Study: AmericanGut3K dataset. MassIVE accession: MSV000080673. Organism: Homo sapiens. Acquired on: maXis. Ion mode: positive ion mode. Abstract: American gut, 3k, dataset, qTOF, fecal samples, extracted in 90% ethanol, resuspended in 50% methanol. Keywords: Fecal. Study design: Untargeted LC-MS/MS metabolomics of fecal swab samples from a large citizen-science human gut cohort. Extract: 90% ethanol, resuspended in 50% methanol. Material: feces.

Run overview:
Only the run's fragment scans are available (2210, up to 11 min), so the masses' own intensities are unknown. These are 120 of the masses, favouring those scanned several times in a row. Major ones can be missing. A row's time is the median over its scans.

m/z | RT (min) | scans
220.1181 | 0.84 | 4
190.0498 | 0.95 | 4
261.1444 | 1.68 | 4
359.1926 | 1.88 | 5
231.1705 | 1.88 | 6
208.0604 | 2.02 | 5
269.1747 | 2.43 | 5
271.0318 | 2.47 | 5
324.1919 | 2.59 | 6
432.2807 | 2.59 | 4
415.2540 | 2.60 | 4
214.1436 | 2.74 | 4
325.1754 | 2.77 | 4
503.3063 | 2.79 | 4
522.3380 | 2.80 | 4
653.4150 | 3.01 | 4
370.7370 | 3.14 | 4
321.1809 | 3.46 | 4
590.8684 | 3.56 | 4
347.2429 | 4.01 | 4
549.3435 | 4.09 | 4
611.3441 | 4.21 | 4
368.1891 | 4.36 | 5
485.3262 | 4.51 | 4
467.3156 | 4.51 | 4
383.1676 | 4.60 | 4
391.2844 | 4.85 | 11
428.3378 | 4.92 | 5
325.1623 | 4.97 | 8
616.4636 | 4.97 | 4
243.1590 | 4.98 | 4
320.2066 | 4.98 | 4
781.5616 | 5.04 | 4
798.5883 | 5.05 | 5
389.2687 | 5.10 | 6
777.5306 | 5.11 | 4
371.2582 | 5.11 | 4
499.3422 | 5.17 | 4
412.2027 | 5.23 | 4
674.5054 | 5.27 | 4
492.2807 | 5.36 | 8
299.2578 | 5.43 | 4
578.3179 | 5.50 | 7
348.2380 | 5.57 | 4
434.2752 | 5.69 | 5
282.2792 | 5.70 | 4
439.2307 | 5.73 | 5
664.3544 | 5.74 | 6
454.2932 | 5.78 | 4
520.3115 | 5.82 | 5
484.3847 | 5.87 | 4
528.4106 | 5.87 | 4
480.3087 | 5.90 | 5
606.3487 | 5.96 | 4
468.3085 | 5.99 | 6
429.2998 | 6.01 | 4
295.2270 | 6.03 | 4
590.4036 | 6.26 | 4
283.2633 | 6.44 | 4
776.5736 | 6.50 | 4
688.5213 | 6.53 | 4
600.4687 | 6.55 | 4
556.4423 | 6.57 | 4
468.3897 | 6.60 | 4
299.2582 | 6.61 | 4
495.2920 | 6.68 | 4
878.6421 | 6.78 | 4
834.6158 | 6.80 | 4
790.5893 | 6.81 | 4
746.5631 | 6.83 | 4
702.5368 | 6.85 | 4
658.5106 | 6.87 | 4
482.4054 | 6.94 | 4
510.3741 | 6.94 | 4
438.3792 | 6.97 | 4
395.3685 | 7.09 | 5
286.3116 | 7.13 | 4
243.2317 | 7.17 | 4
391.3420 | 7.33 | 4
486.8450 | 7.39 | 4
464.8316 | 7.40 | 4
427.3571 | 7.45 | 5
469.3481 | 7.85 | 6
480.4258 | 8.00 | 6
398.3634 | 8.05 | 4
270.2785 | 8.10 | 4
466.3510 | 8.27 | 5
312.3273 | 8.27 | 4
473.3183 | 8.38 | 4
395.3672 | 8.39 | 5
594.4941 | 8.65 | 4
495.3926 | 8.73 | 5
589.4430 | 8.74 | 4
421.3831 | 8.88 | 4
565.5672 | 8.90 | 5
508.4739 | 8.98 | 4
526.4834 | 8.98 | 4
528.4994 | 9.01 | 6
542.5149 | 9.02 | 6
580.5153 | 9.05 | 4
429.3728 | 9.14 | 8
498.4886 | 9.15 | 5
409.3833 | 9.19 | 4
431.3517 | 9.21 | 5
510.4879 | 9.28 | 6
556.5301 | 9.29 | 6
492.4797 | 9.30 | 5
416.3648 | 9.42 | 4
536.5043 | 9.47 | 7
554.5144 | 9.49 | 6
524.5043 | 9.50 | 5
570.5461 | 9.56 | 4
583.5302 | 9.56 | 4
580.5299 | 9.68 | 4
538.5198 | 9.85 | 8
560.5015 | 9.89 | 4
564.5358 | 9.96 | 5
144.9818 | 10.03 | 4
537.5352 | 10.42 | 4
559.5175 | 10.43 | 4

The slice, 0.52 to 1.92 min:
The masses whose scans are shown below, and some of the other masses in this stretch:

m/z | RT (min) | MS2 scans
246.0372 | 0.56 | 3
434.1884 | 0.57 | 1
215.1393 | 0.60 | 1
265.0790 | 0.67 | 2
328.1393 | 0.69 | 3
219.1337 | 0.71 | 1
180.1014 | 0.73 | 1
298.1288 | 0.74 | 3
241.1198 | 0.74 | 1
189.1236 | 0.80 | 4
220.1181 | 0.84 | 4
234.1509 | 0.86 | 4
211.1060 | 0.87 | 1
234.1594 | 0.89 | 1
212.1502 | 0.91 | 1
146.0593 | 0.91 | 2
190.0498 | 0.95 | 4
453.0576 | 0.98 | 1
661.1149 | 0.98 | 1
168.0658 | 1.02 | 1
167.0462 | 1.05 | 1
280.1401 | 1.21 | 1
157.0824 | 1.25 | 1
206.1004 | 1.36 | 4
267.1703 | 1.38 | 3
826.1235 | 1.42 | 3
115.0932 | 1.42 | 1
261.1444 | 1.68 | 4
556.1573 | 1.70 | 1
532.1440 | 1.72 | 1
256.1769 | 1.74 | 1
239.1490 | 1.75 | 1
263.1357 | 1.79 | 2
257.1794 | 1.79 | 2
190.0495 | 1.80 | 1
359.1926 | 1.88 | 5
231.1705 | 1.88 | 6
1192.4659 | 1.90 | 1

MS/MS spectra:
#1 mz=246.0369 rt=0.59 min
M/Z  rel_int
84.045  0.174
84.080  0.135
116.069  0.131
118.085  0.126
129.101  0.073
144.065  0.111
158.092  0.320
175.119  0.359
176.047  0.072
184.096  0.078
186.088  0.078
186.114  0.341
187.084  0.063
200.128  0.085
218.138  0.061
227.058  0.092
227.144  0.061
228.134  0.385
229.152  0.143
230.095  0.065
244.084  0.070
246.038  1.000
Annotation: The ion is C10H9NNaO5+. Another ion of the same compound would help confirm this.

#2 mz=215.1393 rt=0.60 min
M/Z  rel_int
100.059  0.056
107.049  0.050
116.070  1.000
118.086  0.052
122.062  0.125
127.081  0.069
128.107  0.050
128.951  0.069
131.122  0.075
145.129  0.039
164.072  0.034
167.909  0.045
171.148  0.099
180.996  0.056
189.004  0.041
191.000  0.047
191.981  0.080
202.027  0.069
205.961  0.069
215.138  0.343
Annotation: C10H19N2O3+; most likely C10H18N2O3 as [M+H]+. No structure assigned. Likely class: Carboxylic acids and derivatives. A better scan would help confirm this.
Fragment ions: m/z 107.049 C7H7O+; m/z 116.070 C5H10NO2+ loss of C5H9NO; m/z 118.086 C5H12NO2+ loss of C5H7NO; m/z 128.107 C7H14NO+ loss of C3H5NO2; m/z 171.148 C9H19N2O+ loss of CO2; m/z 215.138 C10H19N2O3+ precursor

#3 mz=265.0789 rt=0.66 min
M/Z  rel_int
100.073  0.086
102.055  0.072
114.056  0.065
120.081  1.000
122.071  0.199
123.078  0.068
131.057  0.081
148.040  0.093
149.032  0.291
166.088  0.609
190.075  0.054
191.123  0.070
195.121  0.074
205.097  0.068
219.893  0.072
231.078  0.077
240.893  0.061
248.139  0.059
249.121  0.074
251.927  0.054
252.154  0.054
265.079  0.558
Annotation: [M+Na]+ of C10H14N2O5, probably Thymidine, Cc1cn(C2CC(O)C(CO)O2)c(=O)[nH]c1=O. A better scan would help confirm this.
Fragment ions: m/z 102.055 C4H8NO2+ loss of C6H6NNaO3; m/z 120.081 C8H10N+ loss of C2H4NNaO5; m/z 123.078 C6H12NaO+ loss of C4H2N2O4; m/z 131.057 C6H8N2Na+ loss of C4H6O5; m/z 148.040 C8H6NO2+; m/z 149.032 C5H6N2NaO2+ loss of C5H8O3; m/z 265.079 C10H14N2NaO5+ precursor
Chance of each structure for C10H14N2O5 [M+Na]+: 72% Thymidine, Cc1cn(C2CC(O)C(CO)O2)c(=O)[nH]c1=O; 28% not listed

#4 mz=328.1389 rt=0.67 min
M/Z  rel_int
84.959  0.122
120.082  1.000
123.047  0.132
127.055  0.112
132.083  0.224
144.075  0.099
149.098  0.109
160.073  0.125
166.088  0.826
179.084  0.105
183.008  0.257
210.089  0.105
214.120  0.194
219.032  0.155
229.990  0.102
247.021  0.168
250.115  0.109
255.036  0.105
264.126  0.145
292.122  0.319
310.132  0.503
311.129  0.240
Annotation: Tentative composition C15H22NO7+.

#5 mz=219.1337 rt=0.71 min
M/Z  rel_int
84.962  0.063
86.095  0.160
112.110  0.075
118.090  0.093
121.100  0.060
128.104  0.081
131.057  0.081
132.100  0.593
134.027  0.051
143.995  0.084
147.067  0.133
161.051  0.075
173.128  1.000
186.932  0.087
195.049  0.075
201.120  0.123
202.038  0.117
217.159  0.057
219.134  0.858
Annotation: [M+H]+ of C9H18N2O4; a weak lead is Serylleucine, CC(C)CC(NC(=O)C(N)CO)C(=O)O or something close to it. Likely class: Carboxylic acids and derivatives. A better scan would help confirm this.
Fragment ions: m/z 147.067 C9H9NO+•; m/z 173.128 C8H17N2O2+ loss of CH2O2; m/z 219.134 C9H19N2O4+ precursor
Chance of each structure for C9H18N2O4 [M+H]+: 19% Serylleucine, CC(C)CC(NC(=O)C(N)CO)C(=O)O; 81% not listed

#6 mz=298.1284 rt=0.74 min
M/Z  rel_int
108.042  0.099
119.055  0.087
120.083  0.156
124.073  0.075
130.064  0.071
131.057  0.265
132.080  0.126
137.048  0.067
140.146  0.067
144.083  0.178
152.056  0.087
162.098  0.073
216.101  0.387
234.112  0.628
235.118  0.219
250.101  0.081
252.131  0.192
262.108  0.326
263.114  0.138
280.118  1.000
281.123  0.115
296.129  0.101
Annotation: Tentative composition C14H20NO6+.

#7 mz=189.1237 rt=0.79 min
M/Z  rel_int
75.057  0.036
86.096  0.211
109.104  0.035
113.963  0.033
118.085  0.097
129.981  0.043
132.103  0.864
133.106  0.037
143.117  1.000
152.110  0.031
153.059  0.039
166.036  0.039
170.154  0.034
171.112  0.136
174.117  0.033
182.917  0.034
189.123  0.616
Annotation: Level 2: Gly-Leu | C8H16N2O3 | [M+H]+ | CC(C)CC(NC(=O)CN)C(=O)O Stereochemistry is not determined.
Fragment ions: m/z 86.096 C5H12N+ loss of C3H5NO3; m/z 143.117 C7H15N2O+ loss of CH2O2; m/z 171.112 C8H15N2O2+ loss of H2O; m/z 189.123 C8H17N2O3+ precursor

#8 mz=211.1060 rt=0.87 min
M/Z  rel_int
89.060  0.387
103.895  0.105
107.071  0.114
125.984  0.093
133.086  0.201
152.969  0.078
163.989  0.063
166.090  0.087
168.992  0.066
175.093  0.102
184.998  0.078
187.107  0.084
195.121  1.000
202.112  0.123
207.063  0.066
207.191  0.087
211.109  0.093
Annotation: Comes out with scan 7, and the two masses fit one molecule, C8H16N2O3, as [M+H]+ there and [M+Na]+ here. Going by this scan only: Low-mass fragments fit 133.086 C6H13O3+, 89.060 C4H9O2+. Often a marker: 133.086 (polyethylene glycol unit), 89.060 (polyethylene glycol unit); isomers are possible.

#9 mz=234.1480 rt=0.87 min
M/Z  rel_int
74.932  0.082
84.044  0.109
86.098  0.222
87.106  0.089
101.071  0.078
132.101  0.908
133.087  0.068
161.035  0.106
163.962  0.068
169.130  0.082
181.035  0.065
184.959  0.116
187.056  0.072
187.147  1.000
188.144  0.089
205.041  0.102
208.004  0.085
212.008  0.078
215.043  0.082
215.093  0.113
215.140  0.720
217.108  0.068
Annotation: Low-mass fragments fit 84.044 C4H6NO+.

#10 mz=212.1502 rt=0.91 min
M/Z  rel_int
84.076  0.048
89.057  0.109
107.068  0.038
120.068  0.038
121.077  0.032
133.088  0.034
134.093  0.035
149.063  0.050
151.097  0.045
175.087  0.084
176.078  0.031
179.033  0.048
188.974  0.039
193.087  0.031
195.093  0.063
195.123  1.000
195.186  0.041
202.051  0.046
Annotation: Losses from the precursor: NH3 to 195.123.

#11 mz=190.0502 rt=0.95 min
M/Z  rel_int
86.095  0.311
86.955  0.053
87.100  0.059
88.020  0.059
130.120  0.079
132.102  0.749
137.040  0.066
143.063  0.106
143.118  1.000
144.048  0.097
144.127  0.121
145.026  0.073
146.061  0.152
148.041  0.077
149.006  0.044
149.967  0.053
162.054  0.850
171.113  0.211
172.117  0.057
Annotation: Tentative composition C10H8NO3+. Much of the strong signal is not assigned to this ion.

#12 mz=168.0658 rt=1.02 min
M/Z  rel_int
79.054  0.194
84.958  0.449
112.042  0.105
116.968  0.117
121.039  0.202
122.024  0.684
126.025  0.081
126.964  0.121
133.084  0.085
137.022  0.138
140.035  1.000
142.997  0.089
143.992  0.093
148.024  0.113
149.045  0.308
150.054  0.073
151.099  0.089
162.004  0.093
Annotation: C8H10NO3+; most likely C8H9NO3 as [M+H]+. No structure assigned.

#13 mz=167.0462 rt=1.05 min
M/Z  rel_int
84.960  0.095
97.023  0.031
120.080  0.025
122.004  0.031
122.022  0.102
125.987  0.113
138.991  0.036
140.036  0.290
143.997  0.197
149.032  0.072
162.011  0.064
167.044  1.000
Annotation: Losses from the precursor: HCN to 140.036.

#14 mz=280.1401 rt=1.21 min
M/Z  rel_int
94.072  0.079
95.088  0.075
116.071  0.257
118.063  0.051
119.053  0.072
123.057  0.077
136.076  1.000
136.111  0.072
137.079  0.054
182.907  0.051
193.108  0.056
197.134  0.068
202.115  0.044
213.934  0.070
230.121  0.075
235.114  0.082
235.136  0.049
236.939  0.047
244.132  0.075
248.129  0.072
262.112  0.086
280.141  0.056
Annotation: Tentative composition C11H22NO7+. A better scan would help confirm this.
Fragment ions: m/z 116.071 C5H10NO2+ loss of C6H12O5; m/z 136.076 C8H10NO+; m/z 280.141 C11H22NO7+ precursor

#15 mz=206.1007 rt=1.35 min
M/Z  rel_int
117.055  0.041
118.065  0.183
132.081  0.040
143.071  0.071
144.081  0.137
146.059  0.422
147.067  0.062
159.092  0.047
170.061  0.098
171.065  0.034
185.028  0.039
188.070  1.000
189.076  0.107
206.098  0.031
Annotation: Low-mass fragments fit 144.081 C10H10N+, 118.065 C8H8N+.

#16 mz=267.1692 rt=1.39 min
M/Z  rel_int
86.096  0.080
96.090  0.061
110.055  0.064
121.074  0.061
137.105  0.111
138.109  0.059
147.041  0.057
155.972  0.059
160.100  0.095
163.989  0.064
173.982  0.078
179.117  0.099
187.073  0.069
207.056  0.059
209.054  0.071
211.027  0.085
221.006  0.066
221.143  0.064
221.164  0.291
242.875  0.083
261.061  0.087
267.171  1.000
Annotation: Tentative composition C14H23N2O3+. A better scan would help confirm this.

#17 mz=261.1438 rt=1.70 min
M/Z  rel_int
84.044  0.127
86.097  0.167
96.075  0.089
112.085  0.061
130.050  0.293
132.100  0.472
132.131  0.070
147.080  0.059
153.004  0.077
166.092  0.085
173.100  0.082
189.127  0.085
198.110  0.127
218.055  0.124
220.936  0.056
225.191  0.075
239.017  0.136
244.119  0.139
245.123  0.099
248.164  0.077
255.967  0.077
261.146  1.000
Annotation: Losses from the precursor: C5H7NO3 to 132.100. Low-mass fragments fit 130.050 C5H8NO3+, 84.044 C4H6NO+. Often a marker: 84.044 (glutamate or glutamine fragment); isomers are possible.

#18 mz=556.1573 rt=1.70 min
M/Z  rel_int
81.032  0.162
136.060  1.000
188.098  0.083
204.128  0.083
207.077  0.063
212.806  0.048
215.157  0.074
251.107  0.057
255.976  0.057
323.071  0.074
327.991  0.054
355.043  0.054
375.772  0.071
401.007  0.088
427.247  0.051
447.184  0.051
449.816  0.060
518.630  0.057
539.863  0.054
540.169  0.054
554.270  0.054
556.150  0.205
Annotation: Tentative composition C20H27N7O10P+. A better scan would help confirm this.
Fragment ions: m/z 81.032 C5H5O+; m/z 136.060 C4H10NO4+; m/z 207.077 C8H16O4P+; m/z 556.150 C20H27N7O10P+ precursor
Chance of each structure for C20H26N7O10P [M+H]+: 21% Cc1cn(C2CC(OP(=O)(O)OCC3OC(n4cnc5c(N)ncnc54)CC3O)C(CO)O2)c(=O)[nH]c1=O; 7% Cc1cn(C2CC(O)C(COP(=O)(O)OC3CC(n4cnc5c(N)ncnc54)OC3CO)O2)c(=O)[nH]c1=O; 3% Cc1cn(C2CC(O)C(COP(=O)(O)OCC3OC(n4cnc5c(N)ncnc54)CC3O)O2)c(=O)[nH]c1=O; 69% not listed

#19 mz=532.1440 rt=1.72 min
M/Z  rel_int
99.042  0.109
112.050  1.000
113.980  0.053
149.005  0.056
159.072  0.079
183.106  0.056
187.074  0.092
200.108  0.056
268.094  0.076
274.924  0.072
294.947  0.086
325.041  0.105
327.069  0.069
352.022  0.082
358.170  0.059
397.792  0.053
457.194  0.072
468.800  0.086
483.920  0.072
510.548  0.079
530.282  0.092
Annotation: Tentative composition C19H27N5O11P+.
Fragment ions: m/z 112.050 C4H6N3O+; m/z 294.947 C7H4O11P+; m/z 325.041 C11H9N4O8+; m/z 327.069 C8H16N4O8P+; m/z 352.022 C14H11NO8P+ loss of C5H16N4O3
Chance of each structure for C19H26N5O11P [M+H]+: 43% Cc1cn(C2CC(OP(=O)(O)OCC3OC(n4ccc(N)nc4=O)CC3O)C(CO)O2)c(=O)[nH]c1=O; 4% Cc1cn(C2CC(O)C(COP(=O)(O)OC3CC(n4ccc(N)nc4=O)OC3CO)O2)c(=O)[nH]c1=O; 53% not listed

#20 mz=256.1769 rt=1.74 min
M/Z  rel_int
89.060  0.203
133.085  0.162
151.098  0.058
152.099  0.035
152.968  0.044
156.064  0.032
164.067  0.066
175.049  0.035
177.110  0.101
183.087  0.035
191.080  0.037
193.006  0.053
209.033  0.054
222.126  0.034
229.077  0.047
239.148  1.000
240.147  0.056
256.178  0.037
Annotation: Unknown.

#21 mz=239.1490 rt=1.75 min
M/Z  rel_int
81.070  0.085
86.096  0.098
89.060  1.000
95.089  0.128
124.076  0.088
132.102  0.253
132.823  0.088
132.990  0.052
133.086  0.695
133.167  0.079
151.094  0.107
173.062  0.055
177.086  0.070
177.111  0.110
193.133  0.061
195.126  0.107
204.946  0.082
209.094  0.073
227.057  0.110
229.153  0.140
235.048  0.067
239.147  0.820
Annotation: [M+H]+ of C10H22O6; best candidate, uncertain: pentaethylene glycol, OCCOCCOCCOCCOCCO.
Fragment ions: m/z 81.070 C6H9+; m/z 89.060 C4H9O2+ loss of C6H14O4; m/z 133.086 C6H13O3+ loss of C4H10O3; m/z 177.111 C8H17O4+ loss of C2H6O2; m/z 239.147 C10H23O6+ precursor
Chance of each structure for C10H22O6 [M+H]+: 52% pentaethylene glycol, OCCOCCOCCOCCOCCO; 48% not listed

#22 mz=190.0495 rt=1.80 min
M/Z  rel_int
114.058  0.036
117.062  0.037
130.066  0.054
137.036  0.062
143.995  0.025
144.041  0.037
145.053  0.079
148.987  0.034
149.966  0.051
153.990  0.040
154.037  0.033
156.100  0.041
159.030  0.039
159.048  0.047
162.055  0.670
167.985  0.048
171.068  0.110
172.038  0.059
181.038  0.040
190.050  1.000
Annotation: [M+H]+ of C10H7NO3; best candidate, uncertain: Kynurenic acid, O=C(O)c1cc(=O)c2ccccc2[nH]1. Likely class: Quinolines and derivatives. A better scan would help confirm this.
Fragment ions: m/z 162.055 C9H8NO2+ loss of CO; m/z 172.038 C10H6NO2+ loss of H2O; m/z 190.050 C10H8NO3+ precursor
Chance of each structure for C10H7NO3 [M+H]+: 60% Kynurenic acid, O=C(O)c1cc(=O)c2ccccc2[nH]1; 5% 8-hydroxy-2-quinolinecarboxylic acid, O=C(O)c1ccc2cccc(O)c2n1; 35% not listed

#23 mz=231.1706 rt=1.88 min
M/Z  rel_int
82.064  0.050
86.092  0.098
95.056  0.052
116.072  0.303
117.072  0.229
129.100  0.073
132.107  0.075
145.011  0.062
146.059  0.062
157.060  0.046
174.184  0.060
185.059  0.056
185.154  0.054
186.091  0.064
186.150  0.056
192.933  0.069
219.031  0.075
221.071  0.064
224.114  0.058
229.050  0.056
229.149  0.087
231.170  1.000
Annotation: The ion is C11H23N2O3+. A better scan would help confirm this.

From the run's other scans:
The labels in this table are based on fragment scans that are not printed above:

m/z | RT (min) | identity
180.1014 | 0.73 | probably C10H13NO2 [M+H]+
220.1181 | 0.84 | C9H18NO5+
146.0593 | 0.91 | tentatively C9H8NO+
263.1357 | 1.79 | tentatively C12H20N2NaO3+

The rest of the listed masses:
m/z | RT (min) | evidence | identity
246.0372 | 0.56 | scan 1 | probably C10H9NNaO5+
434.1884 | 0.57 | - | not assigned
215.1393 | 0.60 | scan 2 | probably C10H18N2O3 [M+H]+
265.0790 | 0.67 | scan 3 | likely Thymidine, C10H14N2O5 [M+Na]+
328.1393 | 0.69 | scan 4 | tentatively C15H22NO7+
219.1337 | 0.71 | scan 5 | tentatively Serylleucine or an isomer, C9H18N2O4 [M+H]+
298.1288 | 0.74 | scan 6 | tentatively C14H20NO6+
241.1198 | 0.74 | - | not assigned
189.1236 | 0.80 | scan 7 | putatively Gly-Leu or an isomer, C8H16N2O3 [M+H]+
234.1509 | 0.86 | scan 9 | not assigned
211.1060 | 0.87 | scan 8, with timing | probably [M+Na]+ of the molecule that gives 189.1236 (putatively Gly-Leu or an isomer)
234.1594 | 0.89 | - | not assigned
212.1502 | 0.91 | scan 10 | not assigned
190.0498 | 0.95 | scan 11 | tentatively C10H8NO3+ (the spectrum may be mixed)
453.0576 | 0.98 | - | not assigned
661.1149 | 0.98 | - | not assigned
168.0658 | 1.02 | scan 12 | probably C8H9NO3 [M+H]+
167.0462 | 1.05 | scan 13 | not assigned
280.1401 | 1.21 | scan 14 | tentatively C11H22NO7+
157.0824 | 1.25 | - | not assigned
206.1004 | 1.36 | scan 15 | not assigned
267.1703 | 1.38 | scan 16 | tentatively C14H23N2O3+
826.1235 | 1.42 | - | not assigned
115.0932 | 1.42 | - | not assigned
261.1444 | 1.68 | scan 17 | not assigned
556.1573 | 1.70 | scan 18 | tentatively C20H27N7O10P+
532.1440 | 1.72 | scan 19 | tentatively C19H27N5O11P+
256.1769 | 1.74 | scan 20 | not assigned
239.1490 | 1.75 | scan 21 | tentatively pentaethylene glycol, C10H22O6 [M+H]+, usually a lab contaminant
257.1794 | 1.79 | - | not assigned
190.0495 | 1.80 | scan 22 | tentatively Kynurenic acid, C10H7NO3 [M+H]+
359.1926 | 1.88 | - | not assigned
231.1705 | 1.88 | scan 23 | probably C11H23N2O3+
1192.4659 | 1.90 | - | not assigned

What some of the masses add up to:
- At 0.80 min, 2 masses probably come from one molecule, putatively Gly-Leu or an isomer (C8H16N2O3): 189.1236 [M+H]+ and 211.1060 [M+Na]+.